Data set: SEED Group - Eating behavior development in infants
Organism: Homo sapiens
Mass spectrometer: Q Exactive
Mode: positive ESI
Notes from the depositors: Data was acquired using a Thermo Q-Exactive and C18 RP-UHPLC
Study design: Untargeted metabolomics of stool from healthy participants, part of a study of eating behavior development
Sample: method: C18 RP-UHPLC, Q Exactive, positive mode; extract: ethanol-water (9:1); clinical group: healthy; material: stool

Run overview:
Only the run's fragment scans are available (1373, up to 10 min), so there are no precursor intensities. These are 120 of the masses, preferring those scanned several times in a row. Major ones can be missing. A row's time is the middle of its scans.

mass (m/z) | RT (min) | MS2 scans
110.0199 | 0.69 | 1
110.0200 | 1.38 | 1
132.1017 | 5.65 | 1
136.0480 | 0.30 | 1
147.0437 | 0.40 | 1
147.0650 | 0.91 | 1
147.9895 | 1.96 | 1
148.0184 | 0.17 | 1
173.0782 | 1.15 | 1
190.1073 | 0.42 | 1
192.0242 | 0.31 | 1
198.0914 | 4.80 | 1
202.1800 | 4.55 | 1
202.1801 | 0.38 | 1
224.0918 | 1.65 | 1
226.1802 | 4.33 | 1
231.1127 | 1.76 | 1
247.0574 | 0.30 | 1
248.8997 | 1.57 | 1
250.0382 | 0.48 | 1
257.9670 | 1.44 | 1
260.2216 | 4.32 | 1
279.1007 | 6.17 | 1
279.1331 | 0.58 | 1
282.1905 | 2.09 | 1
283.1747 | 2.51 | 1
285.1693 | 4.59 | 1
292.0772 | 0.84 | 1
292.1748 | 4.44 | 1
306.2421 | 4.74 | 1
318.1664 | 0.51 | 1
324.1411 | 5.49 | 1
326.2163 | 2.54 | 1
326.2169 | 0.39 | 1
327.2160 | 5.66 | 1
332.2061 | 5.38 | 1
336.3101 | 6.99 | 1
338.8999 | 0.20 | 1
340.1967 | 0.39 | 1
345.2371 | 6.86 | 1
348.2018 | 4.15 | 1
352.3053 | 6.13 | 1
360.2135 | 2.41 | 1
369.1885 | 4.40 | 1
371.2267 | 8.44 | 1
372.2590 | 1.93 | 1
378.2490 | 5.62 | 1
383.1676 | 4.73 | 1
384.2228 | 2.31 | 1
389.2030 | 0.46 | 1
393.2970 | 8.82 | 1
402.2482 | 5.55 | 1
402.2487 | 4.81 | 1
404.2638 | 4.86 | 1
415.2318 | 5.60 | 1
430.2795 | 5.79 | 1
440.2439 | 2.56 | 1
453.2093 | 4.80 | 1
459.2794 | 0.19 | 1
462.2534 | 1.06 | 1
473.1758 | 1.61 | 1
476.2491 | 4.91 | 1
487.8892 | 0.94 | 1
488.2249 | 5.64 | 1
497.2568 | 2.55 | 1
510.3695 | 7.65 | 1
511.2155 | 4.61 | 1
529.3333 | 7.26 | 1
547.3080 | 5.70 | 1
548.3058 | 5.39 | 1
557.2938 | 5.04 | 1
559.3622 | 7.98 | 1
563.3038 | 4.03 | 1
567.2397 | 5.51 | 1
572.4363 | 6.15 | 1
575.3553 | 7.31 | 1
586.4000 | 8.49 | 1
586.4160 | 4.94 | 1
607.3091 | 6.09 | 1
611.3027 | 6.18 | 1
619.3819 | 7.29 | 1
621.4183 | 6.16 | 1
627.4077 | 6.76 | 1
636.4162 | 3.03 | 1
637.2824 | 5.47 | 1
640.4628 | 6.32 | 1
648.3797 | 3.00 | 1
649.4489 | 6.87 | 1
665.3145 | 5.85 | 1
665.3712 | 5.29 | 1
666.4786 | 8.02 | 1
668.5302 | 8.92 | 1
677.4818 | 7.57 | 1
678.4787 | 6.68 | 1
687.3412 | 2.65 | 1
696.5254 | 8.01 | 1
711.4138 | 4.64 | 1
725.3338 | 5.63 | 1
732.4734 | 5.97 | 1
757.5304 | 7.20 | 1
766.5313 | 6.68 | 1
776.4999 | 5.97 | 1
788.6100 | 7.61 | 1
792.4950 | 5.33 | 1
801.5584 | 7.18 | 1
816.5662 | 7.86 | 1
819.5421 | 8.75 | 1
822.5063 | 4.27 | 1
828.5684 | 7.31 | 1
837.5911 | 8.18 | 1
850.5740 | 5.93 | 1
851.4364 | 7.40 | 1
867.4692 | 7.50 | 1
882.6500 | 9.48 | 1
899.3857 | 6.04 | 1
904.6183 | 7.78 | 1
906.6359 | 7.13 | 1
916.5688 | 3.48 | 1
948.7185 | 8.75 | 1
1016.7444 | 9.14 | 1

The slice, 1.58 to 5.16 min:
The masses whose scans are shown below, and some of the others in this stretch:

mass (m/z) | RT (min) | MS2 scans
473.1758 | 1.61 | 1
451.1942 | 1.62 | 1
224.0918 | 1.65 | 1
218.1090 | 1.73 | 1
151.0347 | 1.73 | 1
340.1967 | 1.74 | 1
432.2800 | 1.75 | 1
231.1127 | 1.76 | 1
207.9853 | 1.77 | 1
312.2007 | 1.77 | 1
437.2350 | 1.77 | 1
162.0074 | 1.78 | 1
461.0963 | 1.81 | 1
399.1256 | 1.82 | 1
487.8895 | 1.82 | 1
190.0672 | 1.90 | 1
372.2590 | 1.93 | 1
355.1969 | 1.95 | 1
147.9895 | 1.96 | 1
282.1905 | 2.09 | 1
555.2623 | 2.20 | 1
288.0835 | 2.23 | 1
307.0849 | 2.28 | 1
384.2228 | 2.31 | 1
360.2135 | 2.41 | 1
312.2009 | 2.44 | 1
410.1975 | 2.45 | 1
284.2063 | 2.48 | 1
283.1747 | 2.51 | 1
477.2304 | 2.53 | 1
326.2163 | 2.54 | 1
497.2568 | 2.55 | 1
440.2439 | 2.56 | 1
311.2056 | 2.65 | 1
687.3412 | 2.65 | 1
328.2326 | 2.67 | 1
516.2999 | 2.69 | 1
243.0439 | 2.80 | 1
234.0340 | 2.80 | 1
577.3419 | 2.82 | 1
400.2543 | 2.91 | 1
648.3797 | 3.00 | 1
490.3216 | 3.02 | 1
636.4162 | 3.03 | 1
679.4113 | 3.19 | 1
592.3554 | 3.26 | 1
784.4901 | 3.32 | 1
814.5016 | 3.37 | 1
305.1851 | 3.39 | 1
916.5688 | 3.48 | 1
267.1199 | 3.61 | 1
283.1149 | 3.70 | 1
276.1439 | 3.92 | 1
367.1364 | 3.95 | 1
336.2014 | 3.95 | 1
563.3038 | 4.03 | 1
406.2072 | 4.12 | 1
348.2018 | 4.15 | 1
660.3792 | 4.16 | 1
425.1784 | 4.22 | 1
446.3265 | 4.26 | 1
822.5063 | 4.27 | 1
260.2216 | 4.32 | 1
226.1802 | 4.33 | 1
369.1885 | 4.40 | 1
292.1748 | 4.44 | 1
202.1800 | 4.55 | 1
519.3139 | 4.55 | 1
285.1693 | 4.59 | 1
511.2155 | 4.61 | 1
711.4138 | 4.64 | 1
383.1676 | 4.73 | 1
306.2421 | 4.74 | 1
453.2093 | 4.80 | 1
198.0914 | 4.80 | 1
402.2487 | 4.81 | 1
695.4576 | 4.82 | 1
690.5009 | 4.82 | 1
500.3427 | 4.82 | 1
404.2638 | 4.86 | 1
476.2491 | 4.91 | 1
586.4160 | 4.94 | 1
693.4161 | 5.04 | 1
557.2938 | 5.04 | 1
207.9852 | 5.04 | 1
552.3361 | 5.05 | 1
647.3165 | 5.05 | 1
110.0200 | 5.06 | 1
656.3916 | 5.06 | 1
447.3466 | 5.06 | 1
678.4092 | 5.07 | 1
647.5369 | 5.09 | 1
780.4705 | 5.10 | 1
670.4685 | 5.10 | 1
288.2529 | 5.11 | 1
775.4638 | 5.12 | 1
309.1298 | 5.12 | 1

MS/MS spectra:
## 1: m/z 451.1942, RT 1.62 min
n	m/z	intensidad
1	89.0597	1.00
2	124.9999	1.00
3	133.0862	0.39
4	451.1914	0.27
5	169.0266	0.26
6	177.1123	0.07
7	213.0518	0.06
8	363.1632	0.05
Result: Likely formula C16H35O12P ([M+H]+, ion C16H36O12P+). Confidence 0.93. Likely class: Organic phosphoric acids and derivatives.
Candidates for C16H35O12P [M+H]+, with the chance of each:
  O=P(O)(O)OCCOCCOCCOCCOCCOCCOCCOCCO (in silico) 10%
  O=P(O)(OCCOCCOCCOCCO)OCCOCCOCCOCCO (in silico) 6%
  not listed 84%
Peak assignments:
  451.1914: C16H36O12P+ precursor
  363.1632: C16H27O9+
  213.0518: C6H14O6P+
  169.0266: C4H10O5P+
  124.9999: C2H6O4P+
  89.0597: C4H9O2+

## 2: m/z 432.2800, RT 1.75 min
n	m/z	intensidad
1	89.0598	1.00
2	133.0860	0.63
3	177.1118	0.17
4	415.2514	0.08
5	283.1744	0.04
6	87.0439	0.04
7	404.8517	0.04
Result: [M+NH4]+ of C18H38O10, probably Nonaethylene glycol, OCCOCCOCCOCCOCCOCCOCCOCCOCCO. Confidence 0.87. Likely class: Organooxygen compounds.
Candidates for C18H38O10 [M+NH4]+, with the chance of each:
  Nonaethylene glycol, OCCOCCOCCOCCOCCOCCOCCOCCOCCO 87%
  not listed 13%
Peak assignments:
  415.2514: C18H39O10+
  283.1744: C12H27O7+ from *OCCOCCOCCOCCOCCOCCO
  89.0598: C4H9O2+ from *CCOCCO
  87.0439: C4H7O2+

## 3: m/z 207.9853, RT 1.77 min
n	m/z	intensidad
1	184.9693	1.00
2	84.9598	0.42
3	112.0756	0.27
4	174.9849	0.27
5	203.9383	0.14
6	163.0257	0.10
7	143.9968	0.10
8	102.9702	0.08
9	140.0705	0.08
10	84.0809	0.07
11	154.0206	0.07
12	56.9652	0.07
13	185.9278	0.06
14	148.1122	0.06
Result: Likely calcium adduct ion: CaC6H6N3OS+. Confidence 0.63.

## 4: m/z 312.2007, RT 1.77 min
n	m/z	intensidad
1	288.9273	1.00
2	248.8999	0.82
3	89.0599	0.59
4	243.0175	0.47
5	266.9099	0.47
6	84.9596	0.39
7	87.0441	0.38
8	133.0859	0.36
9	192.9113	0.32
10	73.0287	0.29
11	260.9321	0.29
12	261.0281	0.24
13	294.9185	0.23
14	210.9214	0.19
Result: Tentative composition C13H30NO7+. Much of the strong signal is not assigned to this ion.

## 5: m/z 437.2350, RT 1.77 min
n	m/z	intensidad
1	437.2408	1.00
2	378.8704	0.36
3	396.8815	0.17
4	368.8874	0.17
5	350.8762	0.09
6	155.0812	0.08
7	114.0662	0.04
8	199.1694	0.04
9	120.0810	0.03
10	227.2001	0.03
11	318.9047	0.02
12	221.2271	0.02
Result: Elutes with scan 2, and the two masses fit one molecule, C18H38O10, as [M+NH4]+ there and [M+Na]+ here. Going by this scan only: Fragments with one fitting formula: 120.0810 C8H10N+, 114.0662 C4H8N3O+.

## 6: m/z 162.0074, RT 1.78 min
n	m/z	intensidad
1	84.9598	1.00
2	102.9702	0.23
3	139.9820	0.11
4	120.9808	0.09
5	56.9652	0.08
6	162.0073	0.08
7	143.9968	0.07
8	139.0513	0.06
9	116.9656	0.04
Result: Reads as metal adduct ion. Confidence 0.64.

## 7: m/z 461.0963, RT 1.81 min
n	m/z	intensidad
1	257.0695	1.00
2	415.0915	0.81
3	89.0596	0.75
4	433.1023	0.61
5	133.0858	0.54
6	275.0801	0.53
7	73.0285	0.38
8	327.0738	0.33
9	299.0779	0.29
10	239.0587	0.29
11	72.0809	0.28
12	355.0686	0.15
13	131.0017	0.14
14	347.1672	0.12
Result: Losses from the precursor: CO to 433.1023, CH2O2 to 415.0915. Tentative formulas, best first: C16H21N4O10S+, score 0.61; C24H17N2O8+, score 0.37. Top candidate: [M+H]+ of C16H20N4O10S. If C16H21N4O10S+: fragment formulas: 433.1023 C15H21N4O9S+, 415.0915 C15H19N4O8S+, 89.0596 C4H9O2+, 73.0285 C3H5O2+, 72.0809 C4H10N+.

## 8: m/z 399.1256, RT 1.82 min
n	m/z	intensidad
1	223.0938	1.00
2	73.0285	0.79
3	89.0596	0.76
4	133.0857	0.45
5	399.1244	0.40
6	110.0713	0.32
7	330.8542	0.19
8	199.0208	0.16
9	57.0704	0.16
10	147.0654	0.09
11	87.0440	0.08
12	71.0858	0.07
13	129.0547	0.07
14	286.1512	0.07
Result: Likely formula C16H24O10 ([M+Na]+, ion C16H24NaO10+). Confidence 0.77.
Peak assignments:
  399.1244: C16H24NaO10+ precursor
  223.0938: C10H16NaO4+
  199.0208: C6H8NaO6+
  147.0654: C6H11O4+
  129.0547: C6H9O3+
  89.0596: C4H9O2+
  87.0440: C4H7O2+
  73.0285: C3H5O2+
  71.0858: C5H11+
  57.0704: C4H9+

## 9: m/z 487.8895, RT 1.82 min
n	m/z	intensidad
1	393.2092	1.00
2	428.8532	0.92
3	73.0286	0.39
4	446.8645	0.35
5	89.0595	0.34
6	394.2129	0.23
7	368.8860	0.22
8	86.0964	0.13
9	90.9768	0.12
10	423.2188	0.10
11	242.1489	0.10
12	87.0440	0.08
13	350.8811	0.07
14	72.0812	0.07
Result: Reads as inorganic or metal-containing ion. A better scan would help confirm this. Confidence 0.77.

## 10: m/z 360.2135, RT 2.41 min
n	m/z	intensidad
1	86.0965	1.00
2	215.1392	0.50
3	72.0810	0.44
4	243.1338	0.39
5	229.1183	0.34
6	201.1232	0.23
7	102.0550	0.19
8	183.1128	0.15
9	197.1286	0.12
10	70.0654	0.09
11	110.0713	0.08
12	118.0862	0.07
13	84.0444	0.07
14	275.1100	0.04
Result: Likely formula C16H29N3O6 ([M+H]+, ion C16H30N3O6+). Confidence 0.99.
Candidates for C16H29N3O6 [M+H]+, with the chance of each:
  Ile-Glu-Val, CCC(C)C(N)C(=O)NC(CCC(=O)O)C(=O)NC(C(=O)O)C(C)C 43%
  Leu-Glu-Val, CC(C)CC(N)C(=O)NC(CCC(=O)O)C(=O)NC(C(=O)O)C(C)C 9%
  not listed 48%
Peak assignments:
  243.1338: C11H19N2O4+
  229.1183: C10H17N2O4+
  215.1392: C10H19N2O3+
  201.1232: C9H17N2O3+
  197.1286: C10H17N2O2+
  183.1128: C9H15N2O2+
  118.0862: C5H12NO2+
  110.0713: C5H8N3+
  102.0550: C4H8NO2+
  86.0965: C5H12N+
  84.0444: C4H6NO+
  72.0810: C4H10N+
  70.0654: C4H8N+

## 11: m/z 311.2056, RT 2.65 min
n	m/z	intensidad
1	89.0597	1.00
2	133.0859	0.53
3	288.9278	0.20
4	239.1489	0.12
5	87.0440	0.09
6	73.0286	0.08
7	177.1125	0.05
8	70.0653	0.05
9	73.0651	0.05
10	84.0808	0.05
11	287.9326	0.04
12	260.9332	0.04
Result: Ion formula C14H31O7+; adduct and structure open. This ion alone may not settle the call. Confidence 0.93.
Peak assignments:
  239.1489: C10H23O6+
  89.0597: C4H9O2+
  87.0440: C4H7O2+
  73.0651: C4H9O+
  73.0286: C3H5O2+

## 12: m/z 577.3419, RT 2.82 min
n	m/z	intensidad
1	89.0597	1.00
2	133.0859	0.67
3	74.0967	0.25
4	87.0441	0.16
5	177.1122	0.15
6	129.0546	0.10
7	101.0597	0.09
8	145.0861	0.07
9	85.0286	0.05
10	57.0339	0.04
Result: Likely formula C25H52O14 ([M+H]+, ion C25H53O14+). Confidence 0.90.
Peak assignments:
  145.0861: C7H13O3+
  129.0546: C6H9O3+
  101.0597: C5H9O2+
  89.0597: C4H9O2+
  87.0441: C4H7O2+
  85.0286: C4H5O2+
  57.0339: C3H5O+

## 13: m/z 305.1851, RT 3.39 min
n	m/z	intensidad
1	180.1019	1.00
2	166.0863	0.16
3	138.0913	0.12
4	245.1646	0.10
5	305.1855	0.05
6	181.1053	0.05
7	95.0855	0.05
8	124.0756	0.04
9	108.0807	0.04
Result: Ion formula C17H25N2O3+; adduct and structure open. Confidence 0.98.
Peak assignments:
  305.1855: C17H25N2O3+ precursor
  245.1646: C15H21N2O+
  180.1019: C10H14NO2+
  166.0863: C9H12NO2+
  138.0913: C8H12NO+
  124.0756: C7H10NO+
  108.0807: C7H10N+
  95.0855: C7H11+

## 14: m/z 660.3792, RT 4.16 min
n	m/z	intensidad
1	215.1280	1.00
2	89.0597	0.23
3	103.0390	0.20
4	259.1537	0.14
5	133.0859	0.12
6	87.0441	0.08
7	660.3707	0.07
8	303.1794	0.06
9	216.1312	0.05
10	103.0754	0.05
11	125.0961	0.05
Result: Likely formula C29H54O15 ([M+NH4]+, ion C29H58NO15+). Confidence 0.98. Likely class: Carboxylic acids and derivatives.
Candidates for C29H54O15 [M+NH4]+, with the chance of each:
  O=C(O)CCCCCCCC(=O)OCCOCCOCCOCCOCCOCCOCCOCCOCCOCC(=O)O (in silico) 22%
  not listed 78%
Peak assignments:
  303.1794: C15H27O6+
  259.1537: C13H23O5+
  215.1280: C11H19O4+
  125.0961: C8H13O+
  103.0754: C5H11O2+
  103.0390: C4H7O3+
  89.0597: C4H9O2+
  87.0441: C4H7O2+

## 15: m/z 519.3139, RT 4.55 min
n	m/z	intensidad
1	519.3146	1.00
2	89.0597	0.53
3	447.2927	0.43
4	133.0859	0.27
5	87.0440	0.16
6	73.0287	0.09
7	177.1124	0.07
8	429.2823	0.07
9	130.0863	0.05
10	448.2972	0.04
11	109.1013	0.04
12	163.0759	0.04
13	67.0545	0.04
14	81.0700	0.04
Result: Likely formula C24H48O10 ([M+Na]+, ion C24H48NaO10+). Confidence 0.91.
Candidates for C24H48O10 [M+Na]+, with the chance of each:
  CCCCCCCOCCOCCOCCOCCOCCOCCOCCOCCC(=O)O 28%
  CCCCCCCCCCCC(=O)OCC(O)COCC(O)COCC(O)COCC(O)CO 5%
  CCCCCCC(OCC(O)CO)C(O)C(O)C(CCCCCCCC(=O)O)OCC(O)CO 4%
  not listed 63%
Peak assignments:
  519.3146: C24H48NaO10+ precursor
  163.0759: C10H11O2+
  109.1013: C8H13+
  89.0597: C4H9O2+
  87.0440: C4H7O2+
  81.0700: C6H9+
  73.0287: C3H5O2+
  67.0545: C5H7+

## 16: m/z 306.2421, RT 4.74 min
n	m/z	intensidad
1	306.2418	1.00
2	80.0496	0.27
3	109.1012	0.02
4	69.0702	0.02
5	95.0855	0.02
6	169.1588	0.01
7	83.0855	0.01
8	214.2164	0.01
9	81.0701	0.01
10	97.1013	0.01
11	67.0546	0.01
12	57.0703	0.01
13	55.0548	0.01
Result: Ion formula C19H32NO2+; adduct and structure open. Confidence 1.00.
Peak assignments:
  306.2418: C19H32NO2+ precursor
  214.2164: C13H28NO+
  169.1588: C11H21O+
  109.1012: C8H13+
  97.1013: C7H13+
  95.0855: C7H11+
  83.0855: C6H11+
  81.0701: C6H9+
  80.0496: C5H6N+
  69.0702: C5H9+
  67.0546: C5H7+
  57.0703: C4H9+
  55.0548: C4H7+

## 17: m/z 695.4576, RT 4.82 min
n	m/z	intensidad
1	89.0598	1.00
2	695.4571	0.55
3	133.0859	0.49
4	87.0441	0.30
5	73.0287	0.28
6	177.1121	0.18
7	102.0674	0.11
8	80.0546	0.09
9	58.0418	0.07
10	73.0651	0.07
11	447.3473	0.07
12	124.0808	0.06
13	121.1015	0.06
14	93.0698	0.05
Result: Fragments with one fitting formula: 121.1015 C9H13+, 93.0698 C7H9+, 89.0598 C4H9O2+, 87.0441 C4H7O2+, 73.0651 C4H9O+, 73.0287 C3H5O2+. Possible markers: 89.0598 (polyethylene glycol unit).

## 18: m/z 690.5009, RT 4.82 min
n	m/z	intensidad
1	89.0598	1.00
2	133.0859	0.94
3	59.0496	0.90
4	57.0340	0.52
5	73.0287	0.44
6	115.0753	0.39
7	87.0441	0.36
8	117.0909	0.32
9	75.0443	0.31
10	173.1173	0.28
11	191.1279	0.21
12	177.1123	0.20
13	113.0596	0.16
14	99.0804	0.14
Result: Fragments with one fitting formula: 173.1173 C9H17O3+, 115.0753 C6H11O2+, 99.0804 C6H11O+, 89.0598 C4H9O2+, 87.0441 C4H7O2+, 75.0443 C3H7O2+, 73.0287 C3H5O2+, 59.0496 C3H7O+, 57.0340 C3H5O+. Possible markers: 89.0598 (polyethylene glycol unit).

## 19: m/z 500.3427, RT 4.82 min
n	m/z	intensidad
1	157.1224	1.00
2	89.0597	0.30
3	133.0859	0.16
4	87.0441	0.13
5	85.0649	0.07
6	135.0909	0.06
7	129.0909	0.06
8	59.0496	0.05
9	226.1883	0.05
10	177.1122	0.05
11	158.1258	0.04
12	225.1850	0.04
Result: Likely formula C23H46O10 ([M+NH4]+, ion C23H50NO10+). Confidence 0.96.
Candidates for C23H46O10 [M+NH4]+, with the chance of each:
  CCCCCCC(=O)OCCOCCOCCOCCOCCOCCOCCOCCO 43%
  not listed 57%
Peak assignments:
  225.1850: C14H25O2+
  157.1224: C9H17O2+
  129.0909: C7H13O2+
  89.0597: C4H9O2+
  87.0441: C4H7O2+
  85.0649: C5H9O+
  59.0496: C3H7O+

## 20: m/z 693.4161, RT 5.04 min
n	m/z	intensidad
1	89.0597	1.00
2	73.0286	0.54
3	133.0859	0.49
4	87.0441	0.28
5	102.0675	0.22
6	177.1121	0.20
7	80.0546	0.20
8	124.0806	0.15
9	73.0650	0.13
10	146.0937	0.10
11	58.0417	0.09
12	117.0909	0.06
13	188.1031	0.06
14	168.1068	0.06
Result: Fragments with one fitting formula: 89.0597 C4H9O2+, 87.0441 C4H7O2+, 73.0650 C4H9O+, 73.0286 C3H5O2+. Possible markers: 89.0597 (polyethylene glycol unit).

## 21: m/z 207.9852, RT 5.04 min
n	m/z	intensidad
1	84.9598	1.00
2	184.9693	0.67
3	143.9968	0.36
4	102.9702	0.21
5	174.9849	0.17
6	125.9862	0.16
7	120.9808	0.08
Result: Reads as inorganic or metal-containing ion. Confidence 0.80.

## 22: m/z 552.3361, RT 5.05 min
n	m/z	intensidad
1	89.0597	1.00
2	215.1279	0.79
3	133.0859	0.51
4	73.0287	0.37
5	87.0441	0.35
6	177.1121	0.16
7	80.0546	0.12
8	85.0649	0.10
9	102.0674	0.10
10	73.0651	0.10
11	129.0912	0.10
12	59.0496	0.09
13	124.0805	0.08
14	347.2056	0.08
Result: Likely formula C26H46O11 ([M+NH4]+, ion C26H50NO11+). Confidence 0.77.
Peak assignments:
  347.2056: C17H31O7+
  215.1279: C11H19O4+
  129.0912: C7H13O2+
  89.0597: C4H9O2+
  87.0441: C4H7O2+
  85.0649: C5H9O+
  73.0651: C4H9O+
  73.0287: C3H5O2+
  59.0496: C3H7O+

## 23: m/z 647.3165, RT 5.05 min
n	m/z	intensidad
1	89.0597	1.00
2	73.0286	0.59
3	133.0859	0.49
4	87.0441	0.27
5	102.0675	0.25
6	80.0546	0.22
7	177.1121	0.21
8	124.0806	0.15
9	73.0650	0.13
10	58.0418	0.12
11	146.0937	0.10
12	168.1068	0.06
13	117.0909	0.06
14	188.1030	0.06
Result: Fragments with one fitting formula: 89.0597 C4H9O2+, 87.0441 C4H7O2+, 73.0650 C4H9O+, 73.0286 C3H5O2+. Possible markers: 89.0597 (polyethylene glycol unit).

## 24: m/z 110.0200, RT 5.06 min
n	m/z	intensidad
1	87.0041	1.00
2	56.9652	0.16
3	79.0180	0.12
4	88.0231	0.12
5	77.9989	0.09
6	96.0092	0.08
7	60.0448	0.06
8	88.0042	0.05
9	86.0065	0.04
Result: No annotation.

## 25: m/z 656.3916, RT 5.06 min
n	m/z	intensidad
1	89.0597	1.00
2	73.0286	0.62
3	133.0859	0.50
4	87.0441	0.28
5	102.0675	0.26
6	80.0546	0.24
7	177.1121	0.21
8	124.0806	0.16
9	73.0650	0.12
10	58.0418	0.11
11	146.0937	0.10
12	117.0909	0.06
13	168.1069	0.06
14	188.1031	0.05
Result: Fragments with one fitting formula: 89.0597 C4H9O2+, 87.0441 C4H7O2+, 73.0650 C4H9O+, 73.0286 C3H5O2+. Possible markers: 89.0597 (polyethylene glycol unit).

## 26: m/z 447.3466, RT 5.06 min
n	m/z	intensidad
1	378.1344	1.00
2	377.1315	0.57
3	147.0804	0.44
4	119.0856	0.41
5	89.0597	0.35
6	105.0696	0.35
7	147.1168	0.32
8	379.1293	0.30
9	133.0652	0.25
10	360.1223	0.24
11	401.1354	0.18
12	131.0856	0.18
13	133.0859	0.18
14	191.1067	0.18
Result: Tentative composition C28H47O4+. Confidence 0.59.
Peak assignments:
  191.1067: C12H15O2+
  147.1168: C11H15+
  147.0804: C10H11O+
  133.0652: C9H9O+
  131.0856: C10H11+
  119.0856: C9H11+
  105.0696: C8H9+

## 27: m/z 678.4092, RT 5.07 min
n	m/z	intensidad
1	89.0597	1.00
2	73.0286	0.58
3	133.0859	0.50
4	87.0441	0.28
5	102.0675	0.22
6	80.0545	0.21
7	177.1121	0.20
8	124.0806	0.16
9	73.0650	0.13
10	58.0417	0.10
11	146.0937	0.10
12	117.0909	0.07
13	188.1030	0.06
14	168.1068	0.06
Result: Fragments with one fitting formula: 89.0597 C4H9O2+, 87.0441 C4H7O2+, 73.0650 C4H9O+, 73.0286 C3H5O2+. Possible markers: 89.0597 (polyethylene glycol unit).

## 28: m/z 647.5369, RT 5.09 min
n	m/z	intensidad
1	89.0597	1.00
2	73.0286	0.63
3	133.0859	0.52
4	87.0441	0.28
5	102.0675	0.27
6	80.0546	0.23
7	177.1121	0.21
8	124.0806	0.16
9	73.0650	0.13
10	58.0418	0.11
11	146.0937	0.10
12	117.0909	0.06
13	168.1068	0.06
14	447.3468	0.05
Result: Fragments with one fitting formula: 89.0597 C4H9O2+, 87.0441 C4H7O2+, 73.0650 C4H9O+, 73.0286 C3H5O2+. Possible markers: 89.0597 (polyethylene glycol unit).

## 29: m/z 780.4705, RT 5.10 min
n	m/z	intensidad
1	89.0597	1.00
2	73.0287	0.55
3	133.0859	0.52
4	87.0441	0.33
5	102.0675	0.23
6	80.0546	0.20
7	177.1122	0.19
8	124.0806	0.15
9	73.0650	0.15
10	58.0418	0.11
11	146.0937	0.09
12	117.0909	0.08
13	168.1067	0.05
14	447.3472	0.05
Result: Fragments with one fitting formula: 89.0597 C4H9O2+, 87.0441 C4H7O2+, 73.0650 C4H9O+, 73.0287 C3H5O2+. Possible markers: 89.0597 (polyethylene glycol unit).

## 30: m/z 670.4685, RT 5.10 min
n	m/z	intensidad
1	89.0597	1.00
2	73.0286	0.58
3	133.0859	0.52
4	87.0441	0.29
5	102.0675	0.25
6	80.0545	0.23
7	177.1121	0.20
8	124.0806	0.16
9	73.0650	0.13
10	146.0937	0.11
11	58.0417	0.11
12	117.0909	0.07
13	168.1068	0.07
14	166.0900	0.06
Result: Fragments with one fitting formula: 89.0597 C4H9O2+, 87.0441 C4H7O2+, 73.0650 C4H9O+, 73.0286 C3H5O2+. Possible markers: 89.0597 (polyethylene glycol unit).

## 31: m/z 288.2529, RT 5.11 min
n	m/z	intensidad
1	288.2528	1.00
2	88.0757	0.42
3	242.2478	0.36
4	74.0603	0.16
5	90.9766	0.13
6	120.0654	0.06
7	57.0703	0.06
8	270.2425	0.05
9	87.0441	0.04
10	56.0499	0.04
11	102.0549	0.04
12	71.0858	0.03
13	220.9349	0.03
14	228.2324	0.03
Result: Likely formula C16H33NO3 ([M+H]+, ion C16H34NO3+). Confidence 0.96. Likely class: Carboxylic acids and derivatives.
Candidates for C16H33NO3 [M+H]+, with the chance of each:
  2-[dodecyl(2-hydroxyethyl)amino]acetic acid, CCCCCCCCCCCCN(CCO)CC(=O)O 25%
  not listed 75%
Peak assignments:
  288.2528: C16H34NO3+ precursor
  270.2425: C16H32NO2+
  242.2478: C15H32NO+
  228.2324: C14H30NO+
  120.0654: C4H10NO3+
  102.0549: C4H8NO2+
  88.0757: C4H10NO+
  87.0441: C4H7O2+
  74.0603: C3H8NO+
  71.0858: C5H11+
  57.0703: C4H9+
  56.0499: C3H6N+

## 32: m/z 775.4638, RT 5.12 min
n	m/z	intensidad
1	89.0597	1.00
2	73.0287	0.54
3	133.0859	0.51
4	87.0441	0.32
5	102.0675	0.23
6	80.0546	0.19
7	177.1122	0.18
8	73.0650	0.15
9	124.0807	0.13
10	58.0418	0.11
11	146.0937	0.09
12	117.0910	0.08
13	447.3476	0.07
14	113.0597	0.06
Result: Fragments with one fitting formula: 89.0597 C4H9O2+, 87.0441 C4H7O2+, 73.0650 C4H9O+, 73.0287 C3H5O2+. Possible markers: 89.0597 (polyethylene glycol unit).

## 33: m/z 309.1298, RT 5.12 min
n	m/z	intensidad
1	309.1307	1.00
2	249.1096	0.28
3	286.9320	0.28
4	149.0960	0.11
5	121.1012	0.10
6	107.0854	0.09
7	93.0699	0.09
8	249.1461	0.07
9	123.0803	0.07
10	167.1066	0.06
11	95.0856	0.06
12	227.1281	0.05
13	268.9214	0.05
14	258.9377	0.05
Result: Likely formula C14H22O6 ([M+Na]+, ion C14H22NaO6+). Confidence 0.71.
Peak assignments:
  309.1307: C14H22NaO6+ precursor
  249.1096: C12H18NaO4+
  227.1281: C12H19O4+
  167.1066: C10H15O2+
  149.0960: C10H13O+
  123.0803: C8H11O+
  121.1012: C9H13+
  107.0854: C8H11+
  95.0856: C7H11+
  93.0699: C7H9+

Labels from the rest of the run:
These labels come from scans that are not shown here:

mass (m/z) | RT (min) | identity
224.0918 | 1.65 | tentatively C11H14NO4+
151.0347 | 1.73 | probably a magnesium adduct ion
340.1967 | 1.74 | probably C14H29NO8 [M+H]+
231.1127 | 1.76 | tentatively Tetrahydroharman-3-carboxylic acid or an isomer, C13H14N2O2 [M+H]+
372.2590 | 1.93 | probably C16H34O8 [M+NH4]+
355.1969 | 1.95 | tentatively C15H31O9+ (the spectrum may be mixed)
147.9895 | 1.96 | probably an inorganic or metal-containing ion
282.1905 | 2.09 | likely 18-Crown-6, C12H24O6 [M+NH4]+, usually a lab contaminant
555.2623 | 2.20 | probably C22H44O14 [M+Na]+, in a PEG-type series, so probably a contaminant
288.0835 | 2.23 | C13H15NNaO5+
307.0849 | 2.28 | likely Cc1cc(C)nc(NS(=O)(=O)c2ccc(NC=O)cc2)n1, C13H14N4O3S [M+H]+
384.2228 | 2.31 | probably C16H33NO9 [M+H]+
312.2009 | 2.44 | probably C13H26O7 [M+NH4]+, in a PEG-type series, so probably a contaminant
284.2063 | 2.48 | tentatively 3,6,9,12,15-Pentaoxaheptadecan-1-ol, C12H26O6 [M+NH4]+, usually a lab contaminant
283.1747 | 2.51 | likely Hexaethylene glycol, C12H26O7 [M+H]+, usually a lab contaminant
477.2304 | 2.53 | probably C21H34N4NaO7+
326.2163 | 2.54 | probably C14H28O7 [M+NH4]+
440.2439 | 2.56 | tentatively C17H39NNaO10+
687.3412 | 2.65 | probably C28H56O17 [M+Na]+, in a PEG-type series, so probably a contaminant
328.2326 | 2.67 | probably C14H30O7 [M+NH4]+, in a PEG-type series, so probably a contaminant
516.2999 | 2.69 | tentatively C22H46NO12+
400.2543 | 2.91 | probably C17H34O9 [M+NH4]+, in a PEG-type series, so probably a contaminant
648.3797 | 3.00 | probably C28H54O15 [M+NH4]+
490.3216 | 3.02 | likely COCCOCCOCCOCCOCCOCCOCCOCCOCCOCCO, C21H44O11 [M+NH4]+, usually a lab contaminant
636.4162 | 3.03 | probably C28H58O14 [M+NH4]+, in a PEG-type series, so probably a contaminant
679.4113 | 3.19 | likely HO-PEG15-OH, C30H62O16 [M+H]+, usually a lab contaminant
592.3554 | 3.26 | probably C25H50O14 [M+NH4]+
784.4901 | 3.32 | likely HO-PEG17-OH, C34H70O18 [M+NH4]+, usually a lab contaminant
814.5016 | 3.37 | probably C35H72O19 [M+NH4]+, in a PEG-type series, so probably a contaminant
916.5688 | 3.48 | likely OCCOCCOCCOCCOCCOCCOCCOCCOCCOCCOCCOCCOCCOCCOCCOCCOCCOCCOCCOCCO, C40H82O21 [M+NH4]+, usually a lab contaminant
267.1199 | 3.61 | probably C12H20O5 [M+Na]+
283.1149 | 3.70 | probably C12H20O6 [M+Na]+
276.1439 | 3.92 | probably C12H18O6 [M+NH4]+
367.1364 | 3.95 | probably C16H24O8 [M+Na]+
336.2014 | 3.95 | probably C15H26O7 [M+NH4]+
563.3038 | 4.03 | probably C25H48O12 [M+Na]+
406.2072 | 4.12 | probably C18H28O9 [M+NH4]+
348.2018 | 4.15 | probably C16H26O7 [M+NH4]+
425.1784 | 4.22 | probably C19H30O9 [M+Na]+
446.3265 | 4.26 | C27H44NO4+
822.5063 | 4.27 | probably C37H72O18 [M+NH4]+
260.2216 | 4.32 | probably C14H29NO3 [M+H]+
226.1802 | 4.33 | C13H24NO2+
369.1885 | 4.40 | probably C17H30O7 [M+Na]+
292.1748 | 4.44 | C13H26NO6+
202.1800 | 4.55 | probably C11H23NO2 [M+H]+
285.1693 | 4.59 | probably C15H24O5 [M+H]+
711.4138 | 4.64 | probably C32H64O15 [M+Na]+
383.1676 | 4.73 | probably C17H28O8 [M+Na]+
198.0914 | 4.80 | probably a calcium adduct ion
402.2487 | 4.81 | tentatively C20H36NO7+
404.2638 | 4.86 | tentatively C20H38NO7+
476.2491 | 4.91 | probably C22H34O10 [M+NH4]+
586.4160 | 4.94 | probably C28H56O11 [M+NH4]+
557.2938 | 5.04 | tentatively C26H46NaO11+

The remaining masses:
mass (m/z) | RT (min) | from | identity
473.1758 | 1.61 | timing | probably [M+Na]+ of the molecule that gives 451.1942 (C16H35O12P)
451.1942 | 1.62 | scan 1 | probably C16H35O12P [M+H]+
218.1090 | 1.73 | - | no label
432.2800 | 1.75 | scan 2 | likely Nonaethylene glycol, C18H38O10 [M+NH4]+, usually a lab contaminant
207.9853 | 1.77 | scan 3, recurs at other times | probably a calcium adduct ion (perhaps background, or a peak's tail)
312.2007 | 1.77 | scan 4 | tentatively C13H30NO7+ (the spectrum may be mixed)
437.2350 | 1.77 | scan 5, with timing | probably [M+Na]+ of the molecule that gives 432.2800 (likely Nonaethylene glycol), usually a lab contaminant
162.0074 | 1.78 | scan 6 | probably a metal adduct ion
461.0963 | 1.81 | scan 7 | no label
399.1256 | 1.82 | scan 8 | probably C16H24O10 [M+Na]+
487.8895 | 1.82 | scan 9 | probably an inorganic or metal-containing ion
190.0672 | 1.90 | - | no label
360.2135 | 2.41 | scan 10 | probably C16H29N3O6 [M+H]+
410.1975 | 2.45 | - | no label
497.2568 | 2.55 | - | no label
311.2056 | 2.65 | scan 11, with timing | probably [M+H]+ of the molecule that gives 328.2326 (C14H30O7), in a PEG-type series, so probably a contaminant
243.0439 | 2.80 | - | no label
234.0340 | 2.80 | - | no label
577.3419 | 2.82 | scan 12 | probably C25H52O14 [M+H]+
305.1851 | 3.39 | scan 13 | C17H25N2O3+
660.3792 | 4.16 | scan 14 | probably C29H54O15 [M+NH4]+
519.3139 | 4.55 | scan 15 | probably C24H48O10 [M+Na]+
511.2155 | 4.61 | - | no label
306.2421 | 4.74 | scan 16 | C19H32NO2+
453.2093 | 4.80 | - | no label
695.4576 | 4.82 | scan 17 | no label
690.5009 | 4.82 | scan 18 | no label
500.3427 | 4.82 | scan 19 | probably C23H46O10 [M+NH4]+
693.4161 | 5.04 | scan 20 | no label
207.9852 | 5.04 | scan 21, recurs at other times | probably an inorganic or metal-containing ion (perhaps background, or a peak's tail)
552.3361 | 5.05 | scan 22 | probably C26H46O11 [M+NH4]+
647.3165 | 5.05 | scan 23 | no label
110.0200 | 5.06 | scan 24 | no label
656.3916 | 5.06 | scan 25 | no label
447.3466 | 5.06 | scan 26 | tentatively C28H47O4+
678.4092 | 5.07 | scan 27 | no label
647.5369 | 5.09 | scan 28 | no label
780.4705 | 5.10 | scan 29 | no label
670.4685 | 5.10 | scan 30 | no label
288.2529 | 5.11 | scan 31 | probably C16H33NO3 [M+H]+
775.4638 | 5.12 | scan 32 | no label
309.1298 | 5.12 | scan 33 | probably C14H22O6 [M+Na]+

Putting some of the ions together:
- At 1.62 min, 2 masses probably come from one molecule, C16H35O12P: 451.1942 [M+H]+ and 473.1758 [M+Na]+.
- At 1.75 min, 2 masses probably come from one molecule, likely Nonaethylene glycol (C18H38O10), usually a lab contaminant: 432.2800 [M+NH4]+ and 437.2350 [M+Na]+.
- At 2.67 min, 2 masses probably come from one molecule, C14H30O7, in a PEG-type series, so probably a contaminant: 328.2326 [M+NH4]+ and 311.2056 [M+H]+.